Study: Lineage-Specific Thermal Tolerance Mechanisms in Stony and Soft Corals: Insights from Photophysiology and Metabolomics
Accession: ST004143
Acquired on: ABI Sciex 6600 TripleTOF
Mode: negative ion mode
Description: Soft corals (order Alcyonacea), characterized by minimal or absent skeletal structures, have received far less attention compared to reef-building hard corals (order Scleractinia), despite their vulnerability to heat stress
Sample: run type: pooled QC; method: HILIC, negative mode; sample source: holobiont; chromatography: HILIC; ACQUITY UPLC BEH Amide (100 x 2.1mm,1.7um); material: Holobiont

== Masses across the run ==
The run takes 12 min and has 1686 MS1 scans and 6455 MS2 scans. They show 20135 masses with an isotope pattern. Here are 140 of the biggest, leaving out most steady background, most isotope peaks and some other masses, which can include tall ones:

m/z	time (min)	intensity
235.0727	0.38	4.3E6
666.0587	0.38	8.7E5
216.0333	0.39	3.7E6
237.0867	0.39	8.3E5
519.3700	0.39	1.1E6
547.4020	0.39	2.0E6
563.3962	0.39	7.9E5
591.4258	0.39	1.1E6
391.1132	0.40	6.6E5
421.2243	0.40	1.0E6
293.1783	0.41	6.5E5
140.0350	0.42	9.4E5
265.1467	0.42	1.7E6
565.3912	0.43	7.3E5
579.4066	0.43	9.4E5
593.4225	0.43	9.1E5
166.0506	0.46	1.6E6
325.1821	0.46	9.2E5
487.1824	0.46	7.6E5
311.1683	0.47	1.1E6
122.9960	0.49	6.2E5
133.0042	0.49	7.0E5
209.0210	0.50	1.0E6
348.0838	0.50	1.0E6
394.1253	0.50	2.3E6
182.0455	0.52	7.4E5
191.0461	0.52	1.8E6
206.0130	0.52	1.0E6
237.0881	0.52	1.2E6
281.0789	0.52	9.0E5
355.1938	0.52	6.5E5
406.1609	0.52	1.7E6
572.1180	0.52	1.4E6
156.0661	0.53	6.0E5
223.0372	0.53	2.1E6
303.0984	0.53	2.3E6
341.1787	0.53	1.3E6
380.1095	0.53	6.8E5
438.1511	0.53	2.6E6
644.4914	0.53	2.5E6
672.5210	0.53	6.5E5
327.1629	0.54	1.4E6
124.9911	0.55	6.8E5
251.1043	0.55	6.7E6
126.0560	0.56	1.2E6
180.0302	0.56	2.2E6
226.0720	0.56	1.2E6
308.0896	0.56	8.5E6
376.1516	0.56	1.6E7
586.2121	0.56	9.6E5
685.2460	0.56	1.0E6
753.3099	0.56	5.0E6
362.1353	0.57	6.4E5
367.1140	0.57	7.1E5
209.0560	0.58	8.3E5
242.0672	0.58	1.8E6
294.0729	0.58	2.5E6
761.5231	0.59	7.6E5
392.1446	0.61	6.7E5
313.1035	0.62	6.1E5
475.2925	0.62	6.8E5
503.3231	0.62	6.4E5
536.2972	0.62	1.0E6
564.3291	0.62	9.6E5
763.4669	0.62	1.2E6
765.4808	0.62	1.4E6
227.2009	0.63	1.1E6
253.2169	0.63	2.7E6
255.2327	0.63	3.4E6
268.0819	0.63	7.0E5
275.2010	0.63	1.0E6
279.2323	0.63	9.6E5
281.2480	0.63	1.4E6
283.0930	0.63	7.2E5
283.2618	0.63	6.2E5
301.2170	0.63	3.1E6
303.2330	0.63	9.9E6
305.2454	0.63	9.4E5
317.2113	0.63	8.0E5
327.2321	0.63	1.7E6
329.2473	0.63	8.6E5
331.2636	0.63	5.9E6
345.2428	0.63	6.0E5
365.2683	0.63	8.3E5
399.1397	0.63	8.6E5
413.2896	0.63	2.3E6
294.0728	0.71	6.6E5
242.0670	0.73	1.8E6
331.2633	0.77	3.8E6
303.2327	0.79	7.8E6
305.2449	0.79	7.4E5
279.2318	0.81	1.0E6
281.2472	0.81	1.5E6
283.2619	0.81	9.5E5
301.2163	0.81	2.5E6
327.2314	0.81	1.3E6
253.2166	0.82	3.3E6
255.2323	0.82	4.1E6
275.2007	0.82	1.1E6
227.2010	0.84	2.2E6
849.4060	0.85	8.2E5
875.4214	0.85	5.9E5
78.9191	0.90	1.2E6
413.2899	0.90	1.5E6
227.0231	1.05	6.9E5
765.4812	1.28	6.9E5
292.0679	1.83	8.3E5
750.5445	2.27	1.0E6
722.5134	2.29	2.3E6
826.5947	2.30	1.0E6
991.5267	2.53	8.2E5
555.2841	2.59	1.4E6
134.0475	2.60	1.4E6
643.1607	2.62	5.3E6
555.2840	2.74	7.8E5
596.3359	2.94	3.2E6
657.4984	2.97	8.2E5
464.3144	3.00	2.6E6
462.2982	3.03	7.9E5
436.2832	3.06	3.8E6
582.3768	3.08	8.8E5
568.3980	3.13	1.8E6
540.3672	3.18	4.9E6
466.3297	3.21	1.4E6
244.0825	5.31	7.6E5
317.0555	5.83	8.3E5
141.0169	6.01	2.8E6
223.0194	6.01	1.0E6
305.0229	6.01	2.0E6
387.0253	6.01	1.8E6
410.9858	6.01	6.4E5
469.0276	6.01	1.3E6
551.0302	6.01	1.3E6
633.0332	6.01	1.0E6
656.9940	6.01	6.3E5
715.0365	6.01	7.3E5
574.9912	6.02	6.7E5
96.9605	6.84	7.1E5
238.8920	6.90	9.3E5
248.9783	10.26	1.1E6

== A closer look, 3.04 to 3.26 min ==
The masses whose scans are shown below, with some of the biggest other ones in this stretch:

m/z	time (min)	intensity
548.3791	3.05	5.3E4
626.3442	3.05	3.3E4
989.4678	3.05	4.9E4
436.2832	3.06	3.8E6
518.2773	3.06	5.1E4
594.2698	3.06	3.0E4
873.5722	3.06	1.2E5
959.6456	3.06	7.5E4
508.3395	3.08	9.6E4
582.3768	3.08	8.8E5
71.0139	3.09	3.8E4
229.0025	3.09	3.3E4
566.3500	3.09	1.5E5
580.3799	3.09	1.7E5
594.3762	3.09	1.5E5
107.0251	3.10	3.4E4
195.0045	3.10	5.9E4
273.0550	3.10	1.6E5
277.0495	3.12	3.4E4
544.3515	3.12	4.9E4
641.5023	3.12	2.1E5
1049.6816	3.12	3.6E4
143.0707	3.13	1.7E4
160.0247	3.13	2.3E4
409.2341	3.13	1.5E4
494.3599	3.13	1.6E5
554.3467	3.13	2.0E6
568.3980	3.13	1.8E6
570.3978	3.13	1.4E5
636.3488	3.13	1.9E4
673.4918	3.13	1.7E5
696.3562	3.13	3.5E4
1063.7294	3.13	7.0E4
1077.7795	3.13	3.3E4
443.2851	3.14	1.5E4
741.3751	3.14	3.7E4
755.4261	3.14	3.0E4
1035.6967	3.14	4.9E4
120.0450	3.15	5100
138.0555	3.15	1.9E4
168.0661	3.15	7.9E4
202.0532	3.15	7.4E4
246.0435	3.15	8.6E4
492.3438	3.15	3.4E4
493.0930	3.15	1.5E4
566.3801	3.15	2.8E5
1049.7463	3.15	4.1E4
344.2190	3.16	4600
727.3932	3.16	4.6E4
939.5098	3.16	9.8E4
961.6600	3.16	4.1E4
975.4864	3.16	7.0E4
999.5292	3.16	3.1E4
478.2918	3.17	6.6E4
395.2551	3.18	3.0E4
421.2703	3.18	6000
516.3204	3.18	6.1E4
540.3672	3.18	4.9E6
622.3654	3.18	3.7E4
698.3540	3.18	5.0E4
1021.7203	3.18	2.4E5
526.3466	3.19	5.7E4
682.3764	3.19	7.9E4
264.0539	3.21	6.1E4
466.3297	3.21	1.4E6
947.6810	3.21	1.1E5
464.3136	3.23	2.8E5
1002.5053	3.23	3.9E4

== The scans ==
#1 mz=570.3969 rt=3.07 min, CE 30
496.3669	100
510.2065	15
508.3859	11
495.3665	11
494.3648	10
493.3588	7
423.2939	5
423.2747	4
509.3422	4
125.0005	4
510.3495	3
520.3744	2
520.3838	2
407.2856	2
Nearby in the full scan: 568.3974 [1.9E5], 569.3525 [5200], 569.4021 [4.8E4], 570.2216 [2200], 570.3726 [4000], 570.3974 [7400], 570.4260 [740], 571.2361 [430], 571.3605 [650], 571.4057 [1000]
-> Tentative composition C28H59NO8P-. The selected precursor is its M+2 isotope peak.

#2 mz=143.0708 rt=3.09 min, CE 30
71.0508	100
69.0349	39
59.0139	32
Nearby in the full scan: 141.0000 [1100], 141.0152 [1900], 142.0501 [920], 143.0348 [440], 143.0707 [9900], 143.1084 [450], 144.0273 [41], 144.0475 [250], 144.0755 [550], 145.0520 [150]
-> Ion formula C7H11O3-; adduct and structure open. Confidence 1.00.
Peak assignments:
m/z 59.0139 C2H3O2- (C5H8O lost)
m/z 69.0349 C4H5O- (C3H6O2 lost)
m/z 71.0508 C4H7O- (C3H4O2 lost)

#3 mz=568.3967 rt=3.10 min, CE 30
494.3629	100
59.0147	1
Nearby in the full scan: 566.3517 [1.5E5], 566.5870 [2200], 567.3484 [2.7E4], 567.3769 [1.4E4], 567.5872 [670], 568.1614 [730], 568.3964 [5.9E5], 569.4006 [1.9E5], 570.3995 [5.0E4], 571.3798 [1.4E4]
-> C28H59NO8P-; most likely C26H56NO6P as [M+CH3COO]-. No structure assigned. Confidence 0.82.
Peak assignments:
m/z 494.3629 C25H53NO6P- (C3H6O2 lost)

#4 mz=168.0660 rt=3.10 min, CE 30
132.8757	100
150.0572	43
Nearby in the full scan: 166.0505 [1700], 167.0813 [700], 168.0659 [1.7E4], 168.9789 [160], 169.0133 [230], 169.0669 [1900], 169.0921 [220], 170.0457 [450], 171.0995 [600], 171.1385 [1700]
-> Tentative composition C8H10NO3-. A better scan would help confirm this. Some main peaks are unassigned, so the spectrum may be mixed.

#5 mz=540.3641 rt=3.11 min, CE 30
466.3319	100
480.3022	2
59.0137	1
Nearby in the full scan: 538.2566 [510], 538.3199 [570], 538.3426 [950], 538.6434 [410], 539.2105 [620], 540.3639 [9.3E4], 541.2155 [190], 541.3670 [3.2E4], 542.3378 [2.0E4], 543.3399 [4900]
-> Tentative composition C26H55NO8P-. A better scan would help confirm this. Confidence 0.78.
Peak assignments:
m/z 466.3319 C23H49NO6P- (C3H6O2 lost)

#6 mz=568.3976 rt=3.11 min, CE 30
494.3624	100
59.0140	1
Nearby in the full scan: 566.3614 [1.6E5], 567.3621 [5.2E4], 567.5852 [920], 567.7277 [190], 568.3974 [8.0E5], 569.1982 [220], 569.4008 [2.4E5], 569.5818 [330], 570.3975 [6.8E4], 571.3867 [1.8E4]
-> C28H59NO8P-; most likely C26H56NO6P as [M+CH3COO]-. No structure assigned. Confidence 0.82.
Peak assignments:
m/z 494.3624 C25H53NO6P- (C3H6O2 lost)

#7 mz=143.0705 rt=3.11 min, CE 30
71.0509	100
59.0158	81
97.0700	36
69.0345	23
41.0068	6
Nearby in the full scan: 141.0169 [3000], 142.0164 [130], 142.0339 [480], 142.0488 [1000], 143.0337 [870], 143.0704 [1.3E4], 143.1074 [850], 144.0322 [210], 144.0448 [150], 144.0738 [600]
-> Ion formula C7H11O3-; adduct and structure open. Confidence 0.95.
Peak assignments:
m/z 69.0345 C4H5O- (C3H6O2 lost)
m/z 71.0509 C4H7O- (C3H4O2 lost)

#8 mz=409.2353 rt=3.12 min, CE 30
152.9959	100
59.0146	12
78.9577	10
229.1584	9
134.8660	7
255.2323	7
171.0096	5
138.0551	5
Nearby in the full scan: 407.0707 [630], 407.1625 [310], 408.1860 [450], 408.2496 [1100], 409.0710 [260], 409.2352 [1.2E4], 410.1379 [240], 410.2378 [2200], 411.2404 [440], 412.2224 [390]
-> Likely the lipid LPA 16:0 (C19H39O7P, [M-H]-). Confidence 0.81.
Peak assignments:
m/z 59.0146 C2H3O2-
m/z 78.9577 O3P-
m/z 152.9959 C3H6O5P-
m/z 229.1584 C16H21O-
m/z 255.2323 C16H31O2-

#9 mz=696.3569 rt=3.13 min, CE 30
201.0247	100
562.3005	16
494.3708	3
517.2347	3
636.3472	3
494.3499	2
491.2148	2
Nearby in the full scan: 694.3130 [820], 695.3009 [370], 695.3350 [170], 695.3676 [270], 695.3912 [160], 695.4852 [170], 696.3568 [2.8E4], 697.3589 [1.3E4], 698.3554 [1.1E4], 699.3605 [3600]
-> Formula candidates: C28H59NO16P-, score 0.33. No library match.

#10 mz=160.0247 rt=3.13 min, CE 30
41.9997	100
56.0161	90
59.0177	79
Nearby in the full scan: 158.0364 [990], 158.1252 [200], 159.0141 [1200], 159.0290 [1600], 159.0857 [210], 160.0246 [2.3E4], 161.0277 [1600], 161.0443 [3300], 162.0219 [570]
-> C5H6NO5-; most likely C5H7NO5 as [M-H]-. No structure assigned. Some main peaks are unassigned, so the spectrum may be mixed.

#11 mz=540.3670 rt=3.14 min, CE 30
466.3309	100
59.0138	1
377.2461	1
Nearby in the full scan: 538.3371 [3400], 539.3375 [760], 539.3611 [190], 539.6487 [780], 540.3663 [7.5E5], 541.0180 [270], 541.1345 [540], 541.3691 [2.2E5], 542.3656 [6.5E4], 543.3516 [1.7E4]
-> Tentative composition C26H55NO8P-. Confidence 0.79.
Peak assignments:
m/z 466.3309 C23H49NO6P- (C3H6O2 lost)

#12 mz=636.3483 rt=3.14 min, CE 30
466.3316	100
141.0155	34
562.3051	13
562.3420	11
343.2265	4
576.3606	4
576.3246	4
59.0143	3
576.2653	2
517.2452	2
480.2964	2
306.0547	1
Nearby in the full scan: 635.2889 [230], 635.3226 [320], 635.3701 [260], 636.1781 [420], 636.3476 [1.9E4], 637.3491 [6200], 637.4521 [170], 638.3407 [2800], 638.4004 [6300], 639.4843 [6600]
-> Tentative composition C28H56NNaO11P-. Another ion of the same compound would help confirm this. Confidence 0.53.
Peak assignments:
m/z 141.0155 C4H6NaO4-
m/z 466.3316 C23H49NO6P-

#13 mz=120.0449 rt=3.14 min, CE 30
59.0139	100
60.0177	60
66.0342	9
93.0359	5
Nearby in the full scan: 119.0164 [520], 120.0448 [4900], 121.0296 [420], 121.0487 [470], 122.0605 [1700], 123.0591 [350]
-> Tentative composition C7H6NO-. Another ion of the same compound would help confirm this. Some main peaks are unassigned, so the spectrum may be mixed.

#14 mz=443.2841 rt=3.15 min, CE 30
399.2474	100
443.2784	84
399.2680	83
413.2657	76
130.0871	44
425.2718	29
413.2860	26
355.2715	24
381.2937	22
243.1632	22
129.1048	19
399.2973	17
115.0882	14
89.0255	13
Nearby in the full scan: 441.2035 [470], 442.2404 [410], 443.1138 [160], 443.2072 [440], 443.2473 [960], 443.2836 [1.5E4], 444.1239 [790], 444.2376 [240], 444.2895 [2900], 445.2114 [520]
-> Precursor loses H2O to 425.2718, CO2 to 399.2973. Small ions: 129.1048 C6H13N2O-, 115.0882 C5H11N2O-. Formula candidates: C25H39N4OS-, score 0.08. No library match.

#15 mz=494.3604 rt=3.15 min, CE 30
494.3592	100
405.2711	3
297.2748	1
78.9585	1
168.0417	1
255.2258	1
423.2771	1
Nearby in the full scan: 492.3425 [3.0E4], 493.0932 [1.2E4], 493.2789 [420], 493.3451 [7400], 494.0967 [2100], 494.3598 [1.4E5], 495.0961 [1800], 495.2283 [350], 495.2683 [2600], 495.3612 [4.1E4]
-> Comes out with scan 3, whose fragments include this mass, so it may be a piece formed before the scan. Going by this scan only: Tentative composition C25H53NO6P-.

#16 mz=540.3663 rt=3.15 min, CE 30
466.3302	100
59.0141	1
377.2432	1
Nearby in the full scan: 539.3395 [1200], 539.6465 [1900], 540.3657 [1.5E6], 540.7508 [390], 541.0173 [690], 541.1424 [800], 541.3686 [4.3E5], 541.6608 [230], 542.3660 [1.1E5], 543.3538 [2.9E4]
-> A weak lead: LPC O-16:0, C24H52NO6P, [M+CH3COO]-. Confidence 0.57.
Peak assignments:
m/z 466.3302 C23H49NO6P- (C3H6O2 lost)

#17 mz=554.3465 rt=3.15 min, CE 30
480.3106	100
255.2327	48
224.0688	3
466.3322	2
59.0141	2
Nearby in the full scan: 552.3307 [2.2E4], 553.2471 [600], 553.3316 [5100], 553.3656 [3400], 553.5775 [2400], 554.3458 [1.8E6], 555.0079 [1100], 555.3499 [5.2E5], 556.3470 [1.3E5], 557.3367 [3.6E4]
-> Likely the lipid LPC 16:0 (C24H50NO7P, [M+CH3COO]-). Confidence 0.80.
Peak assignments:
m/z 255.2327 C16H31O2-
m/z 480.3106 C23H47NO7P- (C3H6O2 lost)

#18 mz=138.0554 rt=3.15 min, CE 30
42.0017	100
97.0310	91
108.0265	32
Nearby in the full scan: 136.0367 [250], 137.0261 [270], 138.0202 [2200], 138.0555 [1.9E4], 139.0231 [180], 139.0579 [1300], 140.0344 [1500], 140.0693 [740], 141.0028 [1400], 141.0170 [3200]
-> Ion formula C7H8NO2-; adduct and structure open. A better scan would help confirm this. Some main peaks are unassigned, so the spectrum may be mixed.

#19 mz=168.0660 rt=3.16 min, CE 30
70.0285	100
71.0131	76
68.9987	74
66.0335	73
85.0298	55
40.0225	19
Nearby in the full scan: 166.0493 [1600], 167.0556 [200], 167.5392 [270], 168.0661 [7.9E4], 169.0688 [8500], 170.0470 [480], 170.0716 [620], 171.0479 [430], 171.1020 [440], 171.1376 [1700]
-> Tentative composition C8H10NO3-. Confidence 0.73.
Peak assignments:
m/z 66.0335 C4H4N-
m/z 68.9987 C3HO2- (C5H9NO lost)
m/z 70.0285 C3H4NO- (C5H6O2 lost)
m/z 71.0131 C3H3O2- (C5H7NO lost)
m/z 85.0298 C4H5O2- (C4H5NO lost)

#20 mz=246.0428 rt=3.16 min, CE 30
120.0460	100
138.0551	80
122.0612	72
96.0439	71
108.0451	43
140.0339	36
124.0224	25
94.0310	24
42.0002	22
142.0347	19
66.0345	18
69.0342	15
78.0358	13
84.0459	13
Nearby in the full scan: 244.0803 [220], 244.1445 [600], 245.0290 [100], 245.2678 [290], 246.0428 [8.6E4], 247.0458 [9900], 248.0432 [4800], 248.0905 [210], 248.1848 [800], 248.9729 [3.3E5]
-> C9H12NO5S-; most likely C9H13NO5S as [M-H]-. No structure assigned. Confidence 0.98.
Peak assignments:
m/z 66.0345 C4H4N-
m/z 69.0342 C4H5O-
m/z 78.0358 C5H4N-
m/z 84.0459 C4H6NO-
m/z 94.0310 C5H4NO-
m/z 108.0451 C6H6NO-
m/z 120.0460 C7H6NO-
m/z 122.0612 C7H8NO-
m/z 124.0224 C6H6NS-
m/z 138.0551 C7H8NO2-
m/z 140.0339 C6H6NO3-

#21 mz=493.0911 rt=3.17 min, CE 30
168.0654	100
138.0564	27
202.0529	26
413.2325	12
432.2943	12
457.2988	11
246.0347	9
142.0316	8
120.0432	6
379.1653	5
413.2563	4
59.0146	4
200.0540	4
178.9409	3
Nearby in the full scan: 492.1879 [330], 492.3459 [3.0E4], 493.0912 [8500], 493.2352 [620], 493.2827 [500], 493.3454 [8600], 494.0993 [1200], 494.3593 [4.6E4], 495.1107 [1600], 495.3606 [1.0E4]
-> Tentative composition C18H25N2O10S2-. Confidence 0.65. The spectrum may be mixed.
Peak assignments:
m/z 138.0564 C7H8NO2-
m/z 168.0654 C8H10NO3-
m/z 202.0529 C8H12NO3S-

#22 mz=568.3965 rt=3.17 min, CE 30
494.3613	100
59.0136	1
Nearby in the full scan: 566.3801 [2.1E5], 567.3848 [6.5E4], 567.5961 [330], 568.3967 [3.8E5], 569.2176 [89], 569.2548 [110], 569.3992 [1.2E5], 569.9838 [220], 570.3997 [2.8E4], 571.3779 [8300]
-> C28H59NO8P-; most likely C26H56NO6P as [M+CH3COO]-. No structure assigned. Confidence 0.82. Likely class: Glycerophospholipids.
Peak assignments:
m/z 494.3613 C25H53NO6P- (C3H6O2 lost)

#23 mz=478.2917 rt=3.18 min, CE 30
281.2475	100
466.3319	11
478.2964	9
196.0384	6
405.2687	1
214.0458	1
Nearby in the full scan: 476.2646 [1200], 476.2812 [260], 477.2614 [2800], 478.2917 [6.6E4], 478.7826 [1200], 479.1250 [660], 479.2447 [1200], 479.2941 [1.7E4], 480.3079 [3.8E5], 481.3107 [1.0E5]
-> [M-H]- of LPE 18:1, C23H46NO7P (rule-based lipid annotation). The chain is known only by its carbons and double bonds.
Peak assignments:
m/z 196.0384 C5H11NO5P-
m/z 281.2475 C18H33O2-
m/z 478.2964 C23H45NO7P- (precursor)

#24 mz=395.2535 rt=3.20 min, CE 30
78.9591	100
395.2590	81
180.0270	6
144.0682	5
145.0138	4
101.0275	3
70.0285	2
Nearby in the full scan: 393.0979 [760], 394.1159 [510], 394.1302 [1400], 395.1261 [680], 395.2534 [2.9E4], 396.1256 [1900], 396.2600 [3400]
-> Tentative composition C19H40O6P-. A better scan would help confirm this. Confidence 0.71.
Peak assignments:
m/z 78.9591 O3P-
m/z 395.2590 C19H40O6P- (precursor)

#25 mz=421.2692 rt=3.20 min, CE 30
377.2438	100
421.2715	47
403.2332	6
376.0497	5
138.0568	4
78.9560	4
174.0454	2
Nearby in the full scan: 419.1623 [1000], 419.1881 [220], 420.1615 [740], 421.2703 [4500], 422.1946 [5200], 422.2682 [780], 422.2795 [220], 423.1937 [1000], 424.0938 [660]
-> Formula candidates: C23H37N2O5-, score 0.24. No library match.

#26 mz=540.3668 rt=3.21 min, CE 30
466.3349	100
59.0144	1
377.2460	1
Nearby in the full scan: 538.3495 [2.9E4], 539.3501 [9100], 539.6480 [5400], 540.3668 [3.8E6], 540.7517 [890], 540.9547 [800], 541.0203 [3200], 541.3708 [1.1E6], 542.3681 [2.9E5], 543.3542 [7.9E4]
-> Tentative composition C26H55NO8P-.

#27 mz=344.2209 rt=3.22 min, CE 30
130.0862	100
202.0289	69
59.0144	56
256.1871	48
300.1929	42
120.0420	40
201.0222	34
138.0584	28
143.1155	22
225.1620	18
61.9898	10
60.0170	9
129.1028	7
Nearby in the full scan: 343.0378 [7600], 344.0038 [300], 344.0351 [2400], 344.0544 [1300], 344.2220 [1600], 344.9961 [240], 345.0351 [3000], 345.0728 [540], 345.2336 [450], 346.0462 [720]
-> C16H30N3O5-; most likely C16H31N3O5 as [M-H]-. No structure assigned. A better scan would help confirm this. Confidence 0.91. The spectrum may be mixed.
Chance of each structure for C16H31N3O5 [M-H]-:
Thr-Leu-Leu, CC(C)CC(NC(=O)C(CC(C)C)NC(=O)C(N)C(C)O)C(=O)O, p=5%
Thr-Leu-Ile, CCC(C)C(NC(=O)C(CC(C)C)NC(=O)C(N)C(C)O)C(=O)O, p=4%
Thr-Ile-Leu, CCC(C)C(NC(=O)C(N)C(C)O)C(=O)NC(CC(C)C)C(=O)O, p=4%
not listed, p=87%
Peak assignments:
m/z 59.0144 C2H3O2-
m/z 129.1028 C6H13N2O-
m/z 130.0862 C6H12NO2-
m/z 225.1620 C12H21N2O2-
m/z 300.1929 C14H26N3O4- (C2H4O lost)

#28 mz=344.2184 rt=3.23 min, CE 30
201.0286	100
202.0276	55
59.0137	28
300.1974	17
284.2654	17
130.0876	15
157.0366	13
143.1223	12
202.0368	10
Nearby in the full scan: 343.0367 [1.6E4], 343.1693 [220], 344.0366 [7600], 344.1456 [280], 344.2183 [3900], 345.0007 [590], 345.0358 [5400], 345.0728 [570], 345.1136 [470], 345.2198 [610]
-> Ion formula C16H30N3O5-; adduct and structure open. A better scan would help confirm this. Some main peaks are unassigned, so the spectrum may be mixed. The spectrum may be mixed.

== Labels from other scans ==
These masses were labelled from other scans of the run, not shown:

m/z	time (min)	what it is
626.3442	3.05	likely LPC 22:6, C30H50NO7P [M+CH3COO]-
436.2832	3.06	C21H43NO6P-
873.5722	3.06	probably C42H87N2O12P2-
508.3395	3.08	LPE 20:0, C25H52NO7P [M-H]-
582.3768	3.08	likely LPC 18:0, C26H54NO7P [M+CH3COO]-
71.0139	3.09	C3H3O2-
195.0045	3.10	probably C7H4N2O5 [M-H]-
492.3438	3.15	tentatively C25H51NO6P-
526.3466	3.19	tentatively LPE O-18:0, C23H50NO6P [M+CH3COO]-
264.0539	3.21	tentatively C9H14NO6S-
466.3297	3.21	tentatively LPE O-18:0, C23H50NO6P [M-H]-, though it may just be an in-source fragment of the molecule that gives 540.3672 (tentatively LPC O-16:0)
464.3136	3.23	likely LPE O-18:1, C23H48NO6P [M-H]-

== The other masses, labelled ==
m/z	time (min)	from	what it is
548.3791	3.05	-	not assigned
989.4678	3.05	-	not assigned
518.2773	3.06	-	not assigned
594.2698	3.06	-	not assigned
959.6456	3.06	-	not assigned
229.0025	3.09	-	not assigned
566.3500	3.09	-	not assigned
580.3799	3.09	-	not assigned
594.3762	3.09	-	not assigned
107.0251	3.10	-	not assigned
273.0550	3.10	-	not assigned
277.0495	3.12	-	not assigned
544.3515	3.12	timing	probably [M+Cl]- of the molecule that gives 568.3980 (C26H56NO6P)
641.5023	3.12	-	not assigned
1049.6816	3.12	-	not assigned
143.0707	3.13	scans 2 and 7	C7H11O3-
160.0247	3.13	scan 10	probably C5H7NO5 [M-H]- (the spectrum may be mixed)
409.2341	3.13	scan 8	likely LPA 16:0, C19H39O7P [M-H]-
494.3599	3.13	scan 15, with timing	C25H53NO6P-, probably an in-source fragment of the molecule that gives 568.3980 (C26H56NO6P)
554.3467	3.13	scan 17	likely LPC 16:0, C24H50NO7P [M+CH3COO]-
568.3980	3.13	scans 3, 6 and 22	probably C26H56NO6P [M+CH3COO]-
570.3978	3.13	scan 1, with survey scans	probably an isotope peak of 568.3980
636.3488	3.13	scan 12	tentatively C28H56NNaO11P-
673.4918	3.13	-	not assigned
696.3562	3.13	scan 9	not assigned
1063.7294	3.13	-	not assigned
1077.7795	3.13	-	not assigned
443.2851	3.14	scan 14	not assigned
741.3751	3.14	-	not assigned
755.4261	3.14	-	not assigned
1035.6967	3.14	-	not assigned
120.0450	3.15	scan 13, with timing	C7H6NO-, probably an in-source fragment of the molecule that gives 246.0435 (C9H13NO5S)
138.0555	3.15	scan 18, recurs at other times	probably C7H8NO2- (the spectrum may be mixed) (perhaps background, or a peak's tail)
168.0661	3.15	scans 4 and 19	tentatively C8H10NO3- (the spectrum may be mixed)
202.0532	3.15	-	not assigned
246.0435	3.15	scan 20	probably C9H13NO5S [M-H]-
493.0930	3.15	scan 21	tentatively C18H25N2O10S2- (the spectrum may be mixed)
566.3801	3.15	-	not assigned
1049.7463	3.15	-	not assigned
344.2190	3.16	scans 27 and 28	probably C16H31N3O5 [M-H]- (the spectrum may be mixed)
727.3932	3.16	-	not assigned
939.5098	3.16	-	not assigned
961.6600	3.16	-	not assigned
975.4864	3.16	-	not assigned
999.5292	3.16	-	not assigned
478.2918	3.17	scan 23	LPE 18:1, C23H46NO7P [M-H]-
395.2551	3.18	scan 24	tentatively C19H40O6P-
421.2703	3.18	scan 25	not assigned
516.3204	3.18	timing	probably [M+Cl]- of the molecule that gives 540.3672 (tentatively LPC O-16:0)
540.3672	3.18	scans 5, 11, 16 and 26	tentatively LPC O-16:0, C24H52NO6P [M+CH3COO]-
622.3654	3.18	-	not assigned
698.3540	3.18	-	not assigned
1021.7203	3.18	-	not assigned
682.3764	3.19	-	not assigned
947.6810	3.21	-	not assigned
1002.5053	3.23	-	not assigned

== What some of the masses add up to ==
- At 3.13 min, 3 masses probably come from one molecule, C26H56NO6P: 568.3980 [M+CH3COO]-, 544.3515 [M+Cl]- and 494.3599 fragment.
- At 3.15 min, 2 masses probably come from one molecule, C9H13NO5S: 246.0435 [M-H]- and 120.0450 fragment.
- At 3.18 min, 2 masses probably come from one molecule, tentatively LPC O-16:0 (C24H52NO6P): 540.3672 [M+CH3COO]- and 516.3204 [M+Cl]-.